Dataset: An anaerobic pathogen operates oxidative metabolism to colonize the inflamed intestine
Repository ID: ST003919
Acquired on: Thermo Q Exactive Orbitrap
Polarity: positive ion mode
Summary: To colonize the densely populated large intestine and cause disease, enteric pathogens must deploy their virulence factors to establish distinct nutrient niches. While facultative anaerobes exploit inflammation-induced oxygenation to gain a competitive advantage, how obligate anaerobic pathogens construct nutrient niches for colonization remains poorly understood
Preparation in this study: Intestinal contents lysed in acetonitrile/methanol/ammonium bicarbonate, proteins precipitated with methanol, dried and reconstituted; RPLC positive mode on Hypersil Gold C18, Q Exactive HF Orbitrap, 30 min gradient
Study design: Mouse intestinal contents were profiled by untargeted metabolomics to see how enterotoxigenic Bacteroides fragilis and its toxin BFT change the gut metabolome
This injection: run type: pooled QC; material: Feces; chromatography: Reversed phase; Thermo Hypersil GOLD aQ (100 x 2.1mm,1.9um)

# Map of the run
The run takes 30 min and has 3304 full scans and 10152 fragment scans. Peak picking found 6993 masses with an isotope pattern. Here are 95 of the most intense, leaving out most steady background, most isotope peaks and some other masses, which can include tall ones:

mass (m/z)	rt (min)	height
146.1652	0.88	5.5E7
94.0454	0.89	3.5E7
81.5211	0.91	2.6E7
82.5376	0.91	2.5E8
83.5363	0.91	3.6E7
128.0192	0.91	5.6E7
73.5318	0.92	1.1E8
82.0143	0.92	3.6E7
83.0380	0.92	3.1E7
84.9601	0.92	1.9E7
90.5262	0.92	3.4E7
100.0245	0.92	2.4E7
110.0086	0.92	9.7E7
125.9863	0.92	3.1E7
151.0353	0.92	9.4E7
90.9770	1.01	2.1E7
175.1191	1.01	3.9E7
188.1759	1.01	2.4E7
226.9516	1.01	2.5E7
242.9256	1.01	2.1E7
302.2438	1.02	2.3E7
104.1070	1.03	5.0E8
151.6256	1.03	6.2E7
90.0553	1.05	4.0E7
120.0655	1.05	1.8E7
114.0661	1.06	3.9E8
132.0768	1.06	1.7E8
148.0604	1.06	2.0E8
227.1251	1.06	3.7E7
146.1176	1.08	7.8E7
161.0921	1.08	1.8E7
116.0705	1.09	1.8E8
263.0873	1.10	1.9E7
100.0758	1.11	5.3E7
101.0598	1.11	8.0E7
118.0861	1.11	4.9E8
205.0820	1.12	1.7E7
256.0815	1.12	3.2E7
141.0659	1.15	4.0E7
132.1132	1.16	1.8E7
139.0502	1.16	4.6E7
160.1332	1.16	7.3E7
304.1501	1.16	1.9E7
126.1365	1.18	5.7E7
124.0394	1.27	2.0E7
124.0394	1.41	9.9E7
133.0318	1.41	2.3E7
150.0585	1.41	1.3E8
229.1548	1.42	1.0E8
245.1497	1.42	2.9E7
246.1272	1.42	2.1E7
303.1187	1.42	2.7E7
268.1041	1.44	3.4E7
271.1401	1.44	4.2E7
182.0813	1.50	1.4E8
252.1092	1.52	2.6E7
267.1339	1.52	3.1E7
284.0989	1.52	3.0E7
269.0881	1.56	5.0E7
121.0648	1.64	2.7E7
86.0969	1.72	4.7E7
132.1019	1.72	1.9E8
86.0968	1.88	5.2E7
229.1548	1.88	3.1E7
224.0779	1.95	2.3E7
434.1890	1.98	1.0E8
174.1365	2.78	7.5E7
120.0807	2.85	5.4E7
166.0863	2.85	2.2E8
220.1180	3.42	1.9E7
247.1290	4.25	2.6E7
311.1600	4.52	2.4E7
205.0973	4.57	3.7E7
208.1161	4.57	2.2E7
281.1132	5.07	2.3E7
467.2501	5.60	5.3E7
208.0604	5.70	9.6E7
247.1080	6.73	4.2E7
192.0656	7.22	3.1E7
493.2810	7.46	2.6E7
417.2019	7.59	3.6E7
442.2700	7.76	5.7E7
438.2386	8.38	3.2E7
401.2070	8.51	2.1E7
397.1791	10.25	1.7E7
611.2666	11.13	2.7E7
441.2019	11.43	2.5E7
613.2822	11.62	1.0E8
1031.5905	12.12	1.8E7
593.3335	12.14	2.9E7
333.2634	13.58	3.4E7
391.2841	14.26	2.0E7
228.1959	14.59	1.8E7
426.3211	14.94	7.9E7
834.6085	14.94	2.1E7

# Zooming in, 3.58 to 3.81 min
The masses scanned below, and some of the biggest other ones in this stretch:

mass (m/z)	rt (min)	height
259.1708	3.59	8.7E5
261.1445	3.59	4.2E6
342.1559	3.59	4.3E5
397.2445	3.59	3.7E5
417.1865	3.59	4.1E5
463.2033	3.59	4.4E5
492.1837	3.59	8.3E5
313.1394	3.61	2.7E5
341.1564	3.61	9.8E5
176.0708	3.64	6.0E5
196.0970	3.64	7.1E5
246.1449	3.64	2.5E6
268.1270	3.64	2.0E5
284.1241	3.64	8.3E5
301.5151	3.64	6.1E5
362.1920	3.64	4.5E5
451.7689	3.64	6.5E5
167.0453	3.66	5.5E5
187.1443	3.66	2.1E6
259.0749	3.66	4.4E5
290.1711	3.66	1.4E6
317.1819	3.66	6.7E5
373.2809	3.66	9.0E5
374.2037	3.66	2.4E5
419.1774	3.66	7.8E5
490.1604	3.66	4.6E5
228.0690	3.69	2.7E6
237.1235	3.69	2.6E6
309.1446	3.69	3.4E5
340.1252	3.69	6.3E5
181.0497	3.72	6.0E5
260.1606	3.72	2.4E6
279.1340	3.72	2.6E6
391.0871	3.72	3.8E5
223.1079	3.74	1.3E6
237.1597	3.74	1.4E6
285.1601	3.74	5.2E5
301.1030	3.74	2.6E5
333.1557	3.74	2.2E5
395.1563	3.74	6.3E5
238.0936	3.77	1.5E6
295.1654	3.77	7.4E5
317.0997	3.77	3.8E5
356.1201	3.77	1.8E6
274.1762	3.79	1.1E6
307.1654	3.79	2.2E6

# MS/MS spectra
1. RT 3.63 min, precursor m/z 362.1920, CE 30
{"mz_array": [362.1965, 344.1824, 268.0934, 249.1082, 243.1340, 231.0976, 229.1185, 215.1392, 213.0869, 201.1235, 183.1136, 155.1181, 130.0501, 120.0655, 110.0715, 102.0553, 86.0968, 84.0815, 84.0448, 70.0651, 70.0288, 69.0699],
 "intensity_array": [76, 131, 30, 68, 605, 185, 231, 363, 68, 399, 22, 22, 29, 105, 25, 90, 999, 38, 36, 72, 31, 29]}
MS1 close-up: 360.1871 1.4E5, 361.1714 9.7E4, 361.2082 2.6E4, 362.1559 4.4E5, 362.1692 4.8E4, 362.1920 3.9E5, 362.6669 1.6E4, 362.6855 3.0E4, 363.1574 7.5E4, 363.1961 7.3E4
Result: Likely formula C15H27N3O7 ([M+H]+, ion C15H28N3O7+). Likely class: Polypeptides.
Possible structures for C15H27N3O7 [M+H]+ (probability):
- 0.22 Ile-Glu-Thr, CCC(C)C(N)C(=O)NC(CCC(=O)O)C(=O)NC(C(=O)O)C(C)O
- 0.05 Leu-Glu-Thr, CC(C)CC(N)C(=O)NC(CCC(=O)O)C(=O)NC(C(=O)O)C(C)O
- 0.73 none of these
Peak assignments:
- 70.0651 C4H8N+
- 86.0968 C5H12N+
- 102.0553 C4H8NO2+
- 120.0655 C4H10NO3+
- 201.1235 C9H17N2O3+
- 213.0869 C9H13N2O4+
- 215.1392 C10H19N2O3+
- 229.1185 C10H17N2O4+
- 231.0976 C9H15N2O5+
- 243.1340 C11H19N2O4+
- 249.1082 C9H17N2O6+
- 344.1824 C15H26N3O6+
- 362.1965 C15H28N3O7+ (precursor)

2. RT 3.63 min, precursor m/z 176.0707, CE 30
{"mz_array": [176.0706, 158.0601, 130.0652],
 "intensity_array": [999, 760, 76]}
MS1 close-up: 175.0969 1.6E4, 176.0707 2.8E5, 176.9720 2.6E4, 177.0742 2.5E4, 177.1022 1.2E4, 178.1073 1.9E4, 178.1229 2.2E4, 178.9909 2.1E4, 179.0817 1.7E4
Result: Likely formula C10H9NO2 ([M+H]+, ion C10H10NO2+). Likely class: Quinolines and derivatives.
Possible structures for C10H9NO2 [M+H]+ (probability):
- 0.18 7-hydroxy-4-methyl-1H-quinolin-2-one, Cc1cc(=O)[nH]c2cc(O)ccc12
- 0.06 3-methyl-quinolin-2,8-diol, Cc1cc2cccc(O)c2nc1O
- 0.03 2-(hydroxymethyl)quinolin-8-ol, OCc1ccc2cccc(O)c2n1
- 0.03 6-hydroxy-4-methyl-1H-quinolin-2-one, Cc1cc(=O)[nH]c2ccc(O)cc12
- 0.70 none of these
Peak assignments:
- 130.0652 C9H8N+
- 158.0601 C10H8NO+
- 176.0706 C10H10NO2+ (precursor)

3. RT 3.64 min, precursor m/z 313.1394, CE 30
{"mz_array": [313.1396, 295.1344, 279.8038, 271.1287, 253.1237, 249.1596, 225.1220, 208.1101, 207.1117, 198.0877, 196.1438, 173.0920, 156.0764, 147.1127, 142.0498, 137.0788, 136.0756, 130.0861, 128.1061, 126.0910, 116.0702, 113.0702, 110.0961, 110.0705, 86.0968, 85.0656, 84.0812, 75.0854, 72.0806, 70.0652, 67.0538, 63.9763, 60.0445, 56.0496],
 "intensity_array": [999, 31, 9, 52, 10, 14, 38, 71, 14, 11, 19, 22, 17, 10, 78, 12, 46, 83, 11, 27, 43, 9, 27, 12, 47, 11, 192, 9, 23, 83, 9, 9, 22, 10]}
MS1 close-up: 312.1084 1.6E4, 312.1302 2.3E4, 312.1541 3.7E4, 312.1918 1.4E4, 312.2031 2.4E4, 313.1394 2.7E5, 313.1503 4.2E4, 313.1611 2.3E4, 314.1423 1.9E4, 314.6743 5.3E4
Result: Ion formula C14H21N2O6+; adduct and structure open. This ion alone may not settle the call.
Peak assignments:
- 56.0496 C3H6N+
- 60.0445 C2H6NO+
- 67.0538 C5H7+
- 70.0652 C4H8N+
- 72.0806 C4H10N+
- 84.0812 C5H10N+
- 85.0656 C5H9O+
- 86.0968 C5H12N+
- 110.0961 C7H12N+
- 113.0702 C5H9N2O+
- 116.0702 C5H10NO2+
- 126.0910 C7H12NO+
- 128.1061 C7H14NO+
- 130.0861 C6H12NO2+
- 136.0756 C8H10NO+
- 142.0498 C6H8NO3+
- 147.1127 C6H15N2O2+
- 173.0920 C7H13N2O3+
- 208.1101 C12H16O3+•
- 271.1287 C12H19N2O5+
- 313.1396 C14H21N2O6+ (precursor)

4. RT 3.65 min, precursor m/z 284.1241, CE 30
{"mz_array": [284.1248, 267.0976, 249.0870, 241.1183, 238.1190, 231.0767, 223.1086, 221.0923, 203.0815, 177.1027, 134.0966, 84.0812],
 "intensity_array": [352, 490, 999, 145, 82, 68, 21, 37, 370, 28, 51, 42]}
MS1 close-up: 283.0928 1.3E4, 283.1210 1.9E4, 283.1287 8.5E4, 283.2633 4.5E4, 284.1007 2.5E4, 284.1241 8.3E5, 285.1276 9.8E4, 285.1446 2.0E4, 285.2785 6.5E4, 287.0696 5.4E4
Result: Likely formula C12H17N3O5 ([M+H]+, ion C12H18N3O5+).
Peak assignments:
- 84.0812 C5H10N+
- 134.0966 C9H12N+
- 203.0815 C11H11N2O2+
- 231.0767 C12H11N2O3+
- 238.1190 C11H16N3O3+
- 241.1183 C11H17N2O4+
- 249.0870 C12H13N2O4+
- 267.0976 C12H15N2O5+
- 284.1248 C12H18N3O5+ (precursor)

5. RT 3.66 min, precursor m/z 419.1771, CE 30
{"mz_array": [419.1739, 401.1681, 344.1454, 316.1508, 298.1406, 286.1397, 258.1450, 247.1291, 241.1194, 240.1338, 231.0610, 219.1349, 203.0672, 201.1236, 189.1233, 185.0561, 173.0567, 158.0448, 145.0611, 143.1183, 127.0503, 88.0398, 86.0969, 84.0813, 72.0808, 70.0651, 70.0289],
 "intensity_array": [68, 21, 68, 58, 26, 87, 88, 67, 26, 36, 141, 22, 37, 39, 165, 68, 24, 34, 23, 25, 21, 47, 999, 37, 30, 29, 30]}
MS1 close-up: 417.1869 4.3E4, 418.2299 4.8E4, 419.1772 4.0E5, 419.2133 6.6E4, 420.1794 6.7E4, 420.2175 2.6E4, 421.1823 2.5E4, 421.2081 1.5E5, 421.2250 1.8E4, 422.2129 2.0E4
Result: Likely formula C16H26N4O9 ([M+H]+, ion C16H27N4O9+).
Peak assignments:
- 86.0969 C5H12N+
- 88.0398 C3H6NO2+
- 185.0561 C7H9N2O4+
- 189.1233 C8H17N2O3+
- 231.0610 C8H11N2O6+
- 247.1291 C10H19N2O5+
- 258.1450 C11H20N3O4+
- 286.1397 C12H20N3O5+
- 316.1508 C13H22N3O6+
- 344.1454 C14H22N3O7+
- 419.1739 C16H27N4O9+ (precursor)

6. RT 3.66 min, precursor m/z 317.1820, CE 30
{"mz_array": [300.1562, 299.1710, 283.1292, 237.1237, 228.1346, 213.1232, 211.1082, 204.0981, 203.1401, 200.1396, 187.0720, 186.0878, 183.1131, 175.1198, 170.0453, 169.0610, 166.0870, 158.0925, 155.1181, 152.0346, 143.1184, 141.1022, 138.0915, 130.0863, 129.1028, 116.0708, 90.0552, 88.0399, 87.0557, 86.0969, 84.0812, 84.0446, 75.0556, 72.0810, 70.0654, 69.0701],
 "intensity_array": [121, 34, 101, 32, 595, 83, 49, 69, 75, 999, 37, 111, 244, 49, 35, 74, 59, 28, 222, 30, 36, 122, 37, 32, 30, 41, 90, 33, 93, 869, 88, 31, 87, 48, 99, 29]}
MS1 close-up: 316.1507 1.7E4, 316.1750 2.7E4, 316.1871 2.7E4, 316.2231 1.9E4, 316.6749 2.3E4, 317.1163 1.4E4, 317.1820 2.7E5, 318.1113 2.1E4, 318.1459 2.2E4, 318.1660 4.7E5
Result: Likely formula C13H24N4O5 ([M+H]+, ion C13H25N4O5+).
Peak assignments:
- 70.0654 C4H8N+
- 72.0810 C4H10N+
- 75.0556 C2H7N2O+
- 84.0812 C5H10N+
- 86.0969 C5H12N+
- 87.0557 C3H7N2O+
- 90.0552 C3H8NO2+
- 116.0708 C5H10NO2+
- 141.1022 C7H13N2O+
- 155.1181 C8H15N2O+
- 166.0870 C9H12NO2+
- 169.0610 C7H9N2O3+
- 175.1198 C6H15N4O2+
- 183.1131 C9H15N2O2+
- 186.0878 C7H12N3O3+
- 200.1396 C9H18N3O2+
- 203.1401 C9H19N2O3+
- 204.0981 C7H14N3O4+
- 211.1082 C10H15N2O3+
- 213.1232 C10H17N2O3+
- 228.1346 C10H18N3O3+
- 300.1562 C13H22N3O5+

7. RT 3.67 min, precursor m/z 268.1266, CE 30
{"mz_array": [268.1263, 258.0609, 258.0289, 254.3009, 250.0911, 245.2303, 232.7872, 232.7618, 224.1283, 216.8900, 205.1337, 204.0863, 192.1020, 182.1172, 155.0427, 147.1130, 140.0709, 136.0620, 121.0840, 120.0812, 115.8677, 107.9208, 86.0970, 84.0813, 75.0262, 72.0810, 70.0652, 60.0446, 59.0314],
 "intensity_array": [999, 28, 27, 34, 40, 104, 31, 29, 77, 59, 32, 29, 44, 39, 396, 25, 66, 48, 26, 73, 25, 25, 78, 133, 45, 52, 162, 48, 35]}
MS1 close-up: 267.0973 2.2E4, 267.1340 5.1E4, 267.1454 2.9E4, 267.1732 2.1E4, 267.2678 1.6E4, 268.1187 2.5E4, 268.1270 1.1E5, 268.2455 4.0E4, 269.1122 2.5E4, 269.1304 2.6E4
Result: Likely formula C10H19N3O4 ([M+Na]+, ion C10H19N3NaO4+). Likely class: Carboxylic acids and derivatives. This ion alone may not settle the call.
Peak assignments:
- 60.0446 C2H6NO+
- 70.0652 C4H8N+
- 72.0810 C4H10N+
- 84.0813 C5H10N+
- 86.0970 C5H12N+
- 120.0812 C8H10N+
- 140.0709 C7H10NO2+
- 147.1130 C6H15N2O2+
- 155.0427 C4H8N2NaO3+
- 182.1172 C10H16NO2+
- 268.1263 C10H19N3NaO4+ (precursor)

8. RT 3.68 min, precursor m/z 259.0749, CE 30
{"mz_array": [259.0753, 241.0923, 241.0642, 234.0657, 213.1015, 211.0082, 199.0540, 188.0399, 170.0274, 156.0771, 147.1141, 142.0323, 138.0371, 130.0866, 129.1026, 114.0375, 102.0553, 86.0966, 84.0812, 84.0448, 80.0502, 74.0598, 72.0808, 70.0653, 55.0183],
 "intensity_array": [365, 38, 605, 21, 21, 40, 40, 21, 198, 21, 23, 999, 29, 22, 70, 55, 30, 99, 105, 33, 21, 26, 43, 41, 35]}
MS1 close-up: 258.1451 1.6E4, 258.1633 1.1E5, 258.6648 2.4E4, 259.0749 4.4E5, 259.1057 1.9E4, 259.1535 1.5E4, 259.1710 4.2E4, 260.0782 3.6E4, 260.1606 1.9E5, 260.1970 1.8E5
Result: Likely formula C10H14N2O4S ([M+H]+, ion C10H15N2O4S+). Likely class: Carboxylic acids and derivatives.
Peak assignments:
- 70.0653 C4H8N+
- 72.0808 C4H10N+
- 84.0812 C5H10N+
- 86.0966 C5H12N+
- 114.0375 C5H8NS+
- 129.1026 C6H13N2O+
- 142.0323 C6H8NOS+
- 170.0274 C7H8NO2S+
- 241.0642 C10H13N2O3S+
- 259.0753 C10H15N2O4S+ (precursor)

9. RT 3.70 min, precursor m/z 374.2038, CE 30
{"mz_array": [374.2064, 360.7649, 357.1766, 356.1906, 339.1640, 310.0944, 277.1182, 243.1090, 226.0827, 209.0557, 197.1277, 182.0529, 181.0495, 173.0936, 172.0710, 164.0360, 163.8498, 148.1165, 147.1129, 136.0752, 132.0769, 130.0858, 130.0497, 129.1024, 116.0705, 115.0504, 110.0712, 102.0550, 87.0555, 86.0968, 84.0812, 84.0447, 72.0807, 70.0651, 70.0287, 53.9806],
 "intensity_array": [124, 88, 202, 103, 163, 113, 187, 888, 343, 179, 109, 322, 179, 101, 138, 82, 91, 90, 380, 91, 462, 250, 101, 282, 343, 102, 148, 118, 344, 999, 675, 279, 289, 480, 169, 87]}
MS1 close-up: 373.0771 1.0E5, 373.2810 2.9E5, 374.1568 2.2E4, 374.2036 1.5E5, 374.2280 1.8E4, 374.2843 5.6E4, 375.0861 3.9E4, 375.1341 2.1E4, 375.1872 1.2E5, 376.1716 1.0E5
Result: Likely formula C15H27N5O6 ([M+H]+, ion C15H28N5O6+). Likely class: Polypeptides.
Peak assignments:
- 70.0287 C3H4NO+
- 70.0651 C4H8N+
- 72.0807 C4H10N+
- 84.0447 C4H6NO+
- 84.0812 C5H10N+
- 86.0968 C5H12N+
- 87.0555 C3H7N2O+
- 102.0550 C4H8NO2+
- 110.0712 C5H8N3+
- 115.0504 C4H7N2O2+
- 116.0705 C5H10NO2+
- 129.1024 C6H13N2O+
- 130.0497 C5H8NO3+
- 130.0858 C6H12NO2+
- 132.0769 C4H10N3O2+
- 136.0752 C8H10NO+
- 147.1129 C6H15N2O2+
- 172.0710 C6H10N3O3+
- 181.0495 C9H9O4+
- 226.0827 C9H12N3O4+
- 243.1090 C9H15N4O4+
- 277.1182 C14H17N2O4+
- 357.1766 C15H25N4O6+
- 374.2064 C15H28N5O6+ (precursor)

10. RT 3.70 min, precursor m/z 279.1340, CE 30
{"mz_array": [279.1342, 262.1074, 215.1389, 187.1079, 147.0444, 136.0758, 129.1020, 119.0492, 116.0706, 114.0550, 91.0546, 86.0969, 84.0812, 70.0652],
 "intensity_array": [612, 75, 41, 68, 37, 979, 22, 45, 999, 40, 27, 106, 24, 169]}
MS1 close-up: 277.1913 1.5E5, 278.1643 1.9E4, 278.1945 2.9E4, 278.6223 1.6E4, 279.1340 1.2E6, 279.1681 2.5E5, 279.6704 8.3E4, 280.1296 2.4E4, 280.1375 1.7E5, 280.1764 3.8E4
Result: [M+H]+ of tyrosyl-proline (C14H18N2O4); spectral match. NC(Cc1ccc(O)cc1)C(=O)N1CCCC1C(=O)O. Class: Organic acids and derivatives > Carboxylic acids and derivatives.
Peak assignments:
- 70.0652 C4H8N+ pyrrolinium (proline/pyrrolidine immonium)
- 84.0812 C5H10N+
- 86.0969 C5H12N+
- 91.0546 C7H7+ benzyl/tropylium
- 114.0550 C5H8NO2+ (*N1CCCC1C(=O)O)
- 116.0706 C5H10NO2+ (*N1CCCC1C(=O)O)
- 119.0492 C8H7O+
- 136.0758 C8H10NO+ tyrosine immonium
- 147.0444 C9H7O2+
- 262.1074 C14H16NO4+
- 279.1342 C14H19N2O4+ (precursor)

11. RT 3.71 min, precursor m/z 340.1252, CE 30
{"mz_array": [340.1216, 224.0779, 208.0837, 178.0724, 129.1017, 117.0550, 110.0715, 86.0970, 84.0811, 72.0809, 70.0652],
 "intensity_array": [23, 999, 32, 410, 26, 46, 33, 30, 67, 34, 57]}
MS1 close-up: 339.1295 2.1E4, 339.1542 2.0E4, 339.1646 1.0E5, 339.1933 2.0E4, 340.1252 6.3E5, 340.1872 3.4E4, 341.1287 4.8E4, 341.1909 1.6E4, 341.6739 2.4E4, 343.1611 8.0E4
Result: Likely formula C13H17N5O6 ([M+H]+, ion C13H18N5O6+). Likely class: Purine nucleosides.
Possible structures for C13H17N5O6 [M+H]+ (probability):
- 0.22 CC(Nc1nc2c(ncn2C2CC(O)C(CO)O2)c(=O)[nH]1)C(=O)O
- 0.78 none of these
Peak assignments:
- 70.0652 C4H8N+
- 84.0811 C5H10N+
- 117.0550 C5H9O3+
- 178.0724 C7H8N5O+
- 224.0779 C8H10N5O3+
- 340.1216 C13H18N5O6+ (precursor)

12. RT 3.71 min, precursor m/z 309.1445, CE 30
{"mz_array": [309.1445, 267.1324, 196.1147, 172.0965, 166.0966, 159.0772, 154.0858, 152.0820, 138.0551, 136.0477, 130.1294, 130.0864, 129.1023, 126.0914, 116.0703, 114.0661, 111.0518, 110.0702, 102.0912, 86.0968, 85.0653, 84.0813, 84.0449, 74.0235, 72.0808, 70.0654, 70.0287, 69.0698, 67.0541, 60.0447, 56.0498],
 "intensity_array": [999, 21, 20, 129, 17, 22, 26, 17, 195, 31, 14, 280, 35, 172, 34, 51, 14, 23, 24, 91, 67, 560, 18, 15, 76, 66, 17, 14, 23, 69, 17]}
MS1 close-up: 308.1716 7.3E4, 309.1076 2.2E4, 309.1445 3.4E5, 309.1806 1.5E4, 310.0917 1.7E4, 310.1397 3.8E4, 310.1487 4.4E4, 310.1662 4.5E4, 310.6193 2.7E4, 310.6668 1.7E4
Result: Ion formula C15H21N2O5+; adduct and structure open.
Peak assignments:
- 60.0447 C2H6NO+
- 67.0541 C5H7+
- 70.0654 C4H8N+
- 72.0808 C4H10N+
- 84.0813 C5H10N+
- 85.0653 C5H9O+
- 86.0968 C5H12N+
- 102.0912 C5H12NO+
- 116.0703 C5H10NO2+
- 126.0914 C7H12NO+
- 129.1023 C6H13N2O+
- 130.0864 C6H12NO2+
- 138.0551 C7H8NO2+
- 154.0858 C8H12NO2+
- 172.0965 C8H14NO3+
- 309.1445 C15H21N2O5+ (precursor)

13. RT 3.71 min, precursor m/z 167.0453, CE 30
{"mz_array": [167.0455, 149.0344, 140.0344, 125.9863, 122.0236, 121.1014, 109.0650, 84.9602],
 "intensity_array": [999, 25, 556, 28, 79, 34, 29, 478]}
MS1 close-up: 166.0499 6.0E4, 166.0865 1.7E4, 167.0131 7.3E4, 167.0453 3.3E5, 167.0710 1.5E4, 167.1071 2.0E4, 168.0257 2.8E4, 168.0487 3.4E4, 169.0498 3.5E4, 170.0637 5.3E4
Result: Likely formula C7H6N2O3 ([M+H]+, ion C7H7N2O3+). Likely class: Pyridines and derivatives.
Possible structures for C7H6N2O3 [M+H]+ (probability):
- 0.12 6-carbamoylpyridine-2-carboxylic acid, NC(=O)c1cccc(C(=O)O)n1
- 0.08 2-carbamoylpyridine-4-carboxylic acid, NC(=O)c1cc(C(=O)O)ccn1
- 0.80 none of these
Peak assignments:
- 122.0236 C6H4NO2+
- 140.0344 C6H6NO3+
- 149.0344 C7H5N2O2+
- 167.0455 C7H7N2O3+ (precursor)

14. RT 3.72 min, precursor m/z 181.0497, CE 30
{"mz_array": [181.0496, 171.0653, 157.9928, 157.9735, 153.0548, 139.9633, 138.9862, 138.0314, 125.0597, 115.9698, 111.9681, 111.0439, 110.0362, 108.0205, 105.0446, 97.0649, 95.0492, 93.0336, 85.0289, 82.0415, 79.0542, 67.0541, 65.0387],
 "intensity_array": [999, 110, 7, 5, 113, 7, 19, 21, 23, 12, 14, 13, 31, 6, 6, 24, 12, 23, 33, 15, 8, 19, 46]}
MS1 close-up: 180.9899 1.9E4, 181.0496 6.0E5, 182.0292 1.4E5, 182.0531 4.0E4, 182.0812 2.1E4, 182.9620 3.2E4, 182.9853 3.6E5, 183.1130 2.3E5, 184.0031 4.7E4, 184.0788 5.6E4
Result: Ion formula C9H9O4+; adduct and structure open. Likely class: Benzene and substituted derivatives.
Peak assignments:
- 65.0387 C5H5+
- 67.0541 C5H7+
- 79.0542 C6H7+
- 85.0289 C4H5O2+
- 93.0336 C6H5O+
- 95.0492 C6H7O+
- 97.0649 C6H9O+
- 110.0362 C6H6O2+•
- 111.0439 C6H7O2+
- 125.0597 C7H9O2+
- 138.0314 C7H6O3+•
- 153.0548 C8H9O3+
- 181.0496 C9H9O4+ (precursor)

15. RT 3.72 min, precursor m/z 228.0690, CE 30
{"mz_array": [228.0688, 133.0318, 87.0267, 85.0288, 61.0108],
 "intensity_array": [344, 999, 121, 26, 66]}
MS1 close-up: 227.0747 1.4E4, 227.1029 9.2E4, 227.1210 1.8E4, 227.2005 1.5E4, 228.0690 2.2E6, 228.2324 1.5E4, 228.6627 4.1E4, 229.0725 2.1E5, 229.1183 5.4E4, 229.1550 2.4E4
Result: Ion formula probably C10H14NO3S+.
Possible structures for C10H14NO3S [M]+ (probability):
- 0.17 CSCCC(C(=O)O)[n+]1cccc(O)c1 (in silico)
- 0.83 none of these
Peak assignments:
- 61.0108 C2H5S+
- 87.0267 C4H7S+
- 133.0318 C5H9O2S+
- 228.0688 C10H14NO3S+ (precursor)

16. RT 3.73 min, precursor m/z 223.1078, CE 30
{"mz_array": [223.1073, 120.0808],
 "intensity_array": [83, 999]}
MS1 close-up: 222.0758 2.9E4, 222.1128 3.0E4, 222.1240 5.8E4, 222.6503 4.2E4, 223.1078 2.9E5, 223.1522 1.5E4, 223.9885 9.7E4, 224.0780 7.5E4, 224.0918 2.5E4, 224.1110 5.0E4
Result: Ion formula C11H15N2O3+; adduct and structure open.
Peak assignments:
- 120.0808 C8H10N+
- 223.1073 C11H15N2O3+ (precursor)

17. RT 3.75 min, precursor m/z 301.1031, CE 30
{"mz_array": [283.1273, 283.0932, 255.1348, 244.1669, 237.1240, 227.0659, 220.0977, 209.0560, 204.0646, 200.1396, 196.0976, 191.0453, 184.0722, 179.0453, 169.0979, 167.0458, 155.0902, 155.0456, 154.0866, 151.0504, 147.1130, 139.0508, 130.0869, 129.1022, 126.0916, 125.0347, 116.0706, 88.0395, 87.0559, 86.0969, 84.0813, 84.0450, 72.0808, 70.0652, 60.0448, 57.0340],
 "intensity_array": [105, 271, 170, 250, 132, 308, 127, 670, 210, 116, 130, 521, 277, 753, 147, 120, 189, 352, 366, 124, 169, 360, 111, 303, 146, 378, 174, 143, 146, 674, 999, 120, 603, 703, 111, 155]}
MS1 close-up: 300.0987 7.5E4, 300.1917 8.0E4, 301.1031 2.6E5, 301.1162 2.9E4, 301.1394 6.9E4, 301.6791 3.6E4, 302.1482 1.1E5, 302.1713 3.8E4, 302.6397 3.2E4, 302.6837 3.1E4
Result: Losses from the precursor: H2O to 283.0932, C6H10O4 to 155.0456, C6H10O5 to 139.0508. Ranked ion formulas (unconfirmed): C12H17N2O7+, score 0.96. If right, neutral C12H16N2O7, [M+H]+. Under C12H17N2O7+: peaks explained: 283.0932 C12H15N2O6+, 227.0659 C9H11N2O5+, 209.0560 C9H9N2O4+, 196.0976 C10H14NO3+, 191.0453 C9H7N2O3+, 179.0453 C8H7N2O3+, 169.0979 C8H13N2O2+, 167.0458 C7H7N2O3+, 155.0456 C6H7N2O3+, 154.0866 C8H12NO2+, 151.0504 C7H7N2O2+, 139.0508 C6H7N2O2+, 130.0869 C6H12NO2+, 129.1022 C6H13N2O+, 126.0916 C7H12NO+, 125.0347 C5H5N2O2+, 116.0706 C5H10NO2+, 88.0395 C3H6NO2+, 87.0559 C3H7N2O+, 86.0969 C5H12N+, 84.0813 C5H10N+, 84.0450 C4H6NO+, 72.0808 C4H10N+, 70.0652 C4H8N+, 60.0448 C2H6NO+, 57.0340 C3H5O+. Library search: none.

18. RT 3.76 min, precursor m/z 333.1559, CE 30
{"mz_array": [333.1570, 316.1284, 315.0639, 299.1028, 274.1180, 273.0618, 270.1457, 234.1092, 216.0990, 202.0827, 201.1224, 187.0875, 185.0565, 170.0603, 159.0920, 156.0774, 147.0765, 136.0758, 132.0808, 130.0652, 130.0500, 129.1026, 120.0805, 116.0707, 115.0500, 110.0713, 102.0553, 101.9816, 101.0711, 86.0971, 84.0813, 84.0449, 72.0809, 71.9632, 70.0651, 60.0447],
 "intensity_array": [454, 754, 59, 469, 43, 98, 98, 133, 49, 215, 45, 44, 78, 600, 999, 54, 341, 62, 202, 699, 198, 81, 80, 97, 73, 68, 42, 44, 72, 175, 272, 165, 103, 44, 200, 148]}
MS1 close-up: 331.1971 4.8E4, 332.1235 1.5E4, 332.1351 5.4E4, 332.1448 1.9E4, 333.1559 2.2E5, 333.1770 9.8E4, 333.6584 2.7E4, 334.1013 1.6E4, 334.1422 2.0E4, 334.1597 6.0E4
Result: Tentatively tryptophylglutamine, NC(=O)CCC(NC(=O)C(N)Cc1c[nH]c2ccccc12)C(=O)O or a related isomer (C16H20N4O4, [M+H]+).
Peak assignments:
- 60.0447 C2H6NO+
- 70.0651 C4H8N+
- 72.0809 C4H10N+
- 84.0449 C4H6NO+
- 84.0813 C5H10N+
- 86.0971 C5H12N+
- 101.0711 C4H9N2O+
- 101.9816 C2NO4+
- 102.0553 C4H8NO2+
- 110.0713 C5H8N3+
- 115.0500 C4H7N2O2+
- 116.0707 C5H10NO2+
- 120.0805 C8H10N+
- 129.1026 C6H13N2O+
- 130.0500 C5H8NO3+
- 130.0652 C9H8N+
- 132.0808 C9H10N+
- 136.0758 C8H10NO+
- 147.0765 C5H11N2O3+
- 156.0774 C6H10N3O2+
- 159.0920 C10H11N2+
- 170.0603 C11H8NO+
- 185.0565 C7H9N2O4+
- 187.0875 C11H11N2O+
- 202.0827 C7H12N3O4+
- 216.0990 C8H14N3O4+
- 274.1180 C14H16N3O3+
- 316.1284 C16H18N3O4+
- 333.1570 C16H21N4O4+ (precursor)

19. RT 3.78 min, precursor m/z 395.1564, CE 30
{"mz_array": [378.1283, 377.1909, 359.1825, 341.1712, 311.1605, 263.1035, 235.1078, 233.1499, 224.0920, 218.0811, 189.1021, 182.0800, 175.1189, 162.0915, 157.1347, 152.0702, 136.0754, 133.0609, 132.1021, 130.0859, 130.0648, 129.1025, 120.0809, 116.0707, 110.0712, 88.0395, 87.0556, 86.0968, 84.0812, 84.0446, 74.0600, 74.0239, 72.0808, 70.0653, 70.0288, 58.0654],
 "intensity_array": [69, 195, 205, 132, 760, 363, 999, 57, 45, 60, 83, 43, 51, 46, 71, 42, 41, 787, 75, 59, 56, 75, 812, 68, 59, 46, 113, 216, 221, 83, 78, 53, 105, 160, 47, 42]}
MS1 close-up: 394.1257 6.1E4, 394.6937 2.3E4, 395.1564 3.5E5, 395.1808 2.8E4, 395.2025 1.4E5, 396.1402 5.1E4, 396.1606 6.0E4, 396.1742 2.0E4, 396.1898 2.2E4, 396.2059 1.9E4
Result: Likely formula C17H22N4O7 ([M+H]+, ion C17H23N4O7+). Likely class: Polypeptides.
Possible structures for C17H22N4O7 [M+H]+ (probability):
- 0.53 Asp-Phe-Asn, NC(=O)CC(NC(=O)C(Cc1ccccc1)NC(=O)C(N)CC(=O)O)C(=O)O
- 0.47 none of these
Peak assignments:
- 58.0654 C3H8N+
- 70.0288 C3H4NO+
- 70.0653 C4H8N+
- 72.0808 C4H10N+
- 74.0239 C2H4NO2+
- 74.0600 C3H8NO+
- 84.0446 C4H6NO+
- 84.0812 C5H10N+
- 86.0968 C5H12N+
- 87.0556 C3H7N2O+
- 88.0395 C3H6NO2+
- 110.0712 C5H8N3+
- 116.0707 C5H10NO2+
- 120.0809 C8H10N+
- 129.1025 C6H13N2O+
- 130.0648 C9H8N+
- 130.0859 C6H12NO2+
- 132.1021 C6H14NO2+
- 133.0609 C4H9N2O3+
- 136.0754 C8H10NO+
- 152.0702 C8H10NO2+
- 157.1347 C8H17N2O+
- 162.0915 C10H12NO+
- 175.1189 C6H15N4O2+
- 189.1021 C11H13N2O+
- 218.0811 C12H12NO3+
- 224.0920 C11H14NO4+
- 235.1078 C12H15N2O3+
- 263.1035 C13H15N2O4+
- 311.1605 C15H23N2O5+

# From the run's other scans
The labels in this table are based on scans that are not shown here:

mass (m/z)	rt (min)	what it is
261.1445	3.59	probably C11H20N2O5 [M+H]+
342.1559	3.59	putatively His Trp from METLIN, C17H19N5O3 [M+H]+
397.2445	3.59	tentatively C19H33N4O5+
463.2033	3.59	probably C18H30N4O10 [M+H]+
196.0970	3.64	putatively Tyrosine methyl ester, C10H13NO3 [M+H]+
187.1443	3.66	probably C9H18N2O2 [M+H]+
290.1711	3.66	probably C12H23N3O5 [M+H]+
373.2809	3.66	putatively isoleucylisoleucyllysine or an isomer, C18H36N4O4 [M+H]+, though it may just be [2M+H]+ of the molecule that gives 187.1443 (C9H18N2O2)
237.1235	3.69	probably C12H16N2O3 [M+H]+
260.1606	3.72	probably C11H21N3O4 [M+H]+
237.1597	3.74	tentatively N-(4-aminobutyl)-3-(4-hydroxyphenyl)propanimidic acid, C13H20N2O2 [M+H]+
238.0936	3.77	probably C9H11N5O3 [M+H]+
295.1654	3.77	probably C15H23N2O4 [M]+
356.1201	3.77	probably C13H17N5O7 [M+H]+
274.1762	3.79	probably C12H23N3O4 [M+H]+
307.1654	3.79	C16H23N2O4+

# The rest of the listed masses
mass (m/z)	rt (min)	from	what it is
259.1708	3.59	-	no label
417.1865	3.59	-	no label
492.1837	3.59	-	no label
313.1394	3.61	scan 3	probably C14H21N2O6+
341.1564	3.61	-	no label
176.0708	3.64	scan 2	probably C10H9NO2 [M+H]+
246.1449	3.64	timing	probably [M+H]+ of the molecule that gives 268.1270 (C10H19N3O4)
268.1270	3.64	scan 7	probably C10H19N3O4 [M+Na]+
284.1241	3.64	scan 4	probably C12H17N3O5 [M+H]+
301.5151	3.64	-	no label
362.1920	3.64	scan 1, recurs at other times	probably C15H27N3O7 [M+H]+ (perhaps background, or a peak's tail)
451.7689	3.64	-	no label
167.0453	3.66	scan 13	probably C7H6N2O3 [M+H]+
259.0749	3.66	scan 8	probably C10H14N2O4S [M+H]+
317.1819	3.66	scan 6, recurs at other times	probably C13H24N4O5 [M+H]+ (perhaps background, or a peak's tail)
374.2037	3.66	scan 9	probably C15H27N5O6 [M+H]+
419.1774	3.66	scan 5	probably C16H26N4O9 [M+H]+
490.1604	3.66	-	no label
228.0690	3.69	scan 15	tentatively C10H14NO3S+
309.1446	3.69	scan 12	C15H21N2O5+
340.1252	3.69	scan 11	probably C13H17N5O6 [M+H]+
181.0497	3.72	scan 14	C9H9O4+
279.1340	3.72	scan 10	putatively tyrosyl-proline, C14H18N2O4 [M+H]+
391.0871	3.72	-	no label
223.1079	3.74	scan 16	C11H15N2O3+
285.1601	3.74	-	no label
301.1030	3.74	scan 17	no label
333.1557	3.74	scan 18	tentatively tryptophylglutamine or an isomer, C16H20N4O4 [M+H]+
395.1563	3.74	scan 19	probably C17H22N4O7 [M+H]+
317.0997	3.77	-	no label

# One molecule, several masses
- At 3.64 min, 2 masses probably come from one molecule, C10H19N3O4: 268.1270 [M+Na]+ and 246.1449 [M+H]+.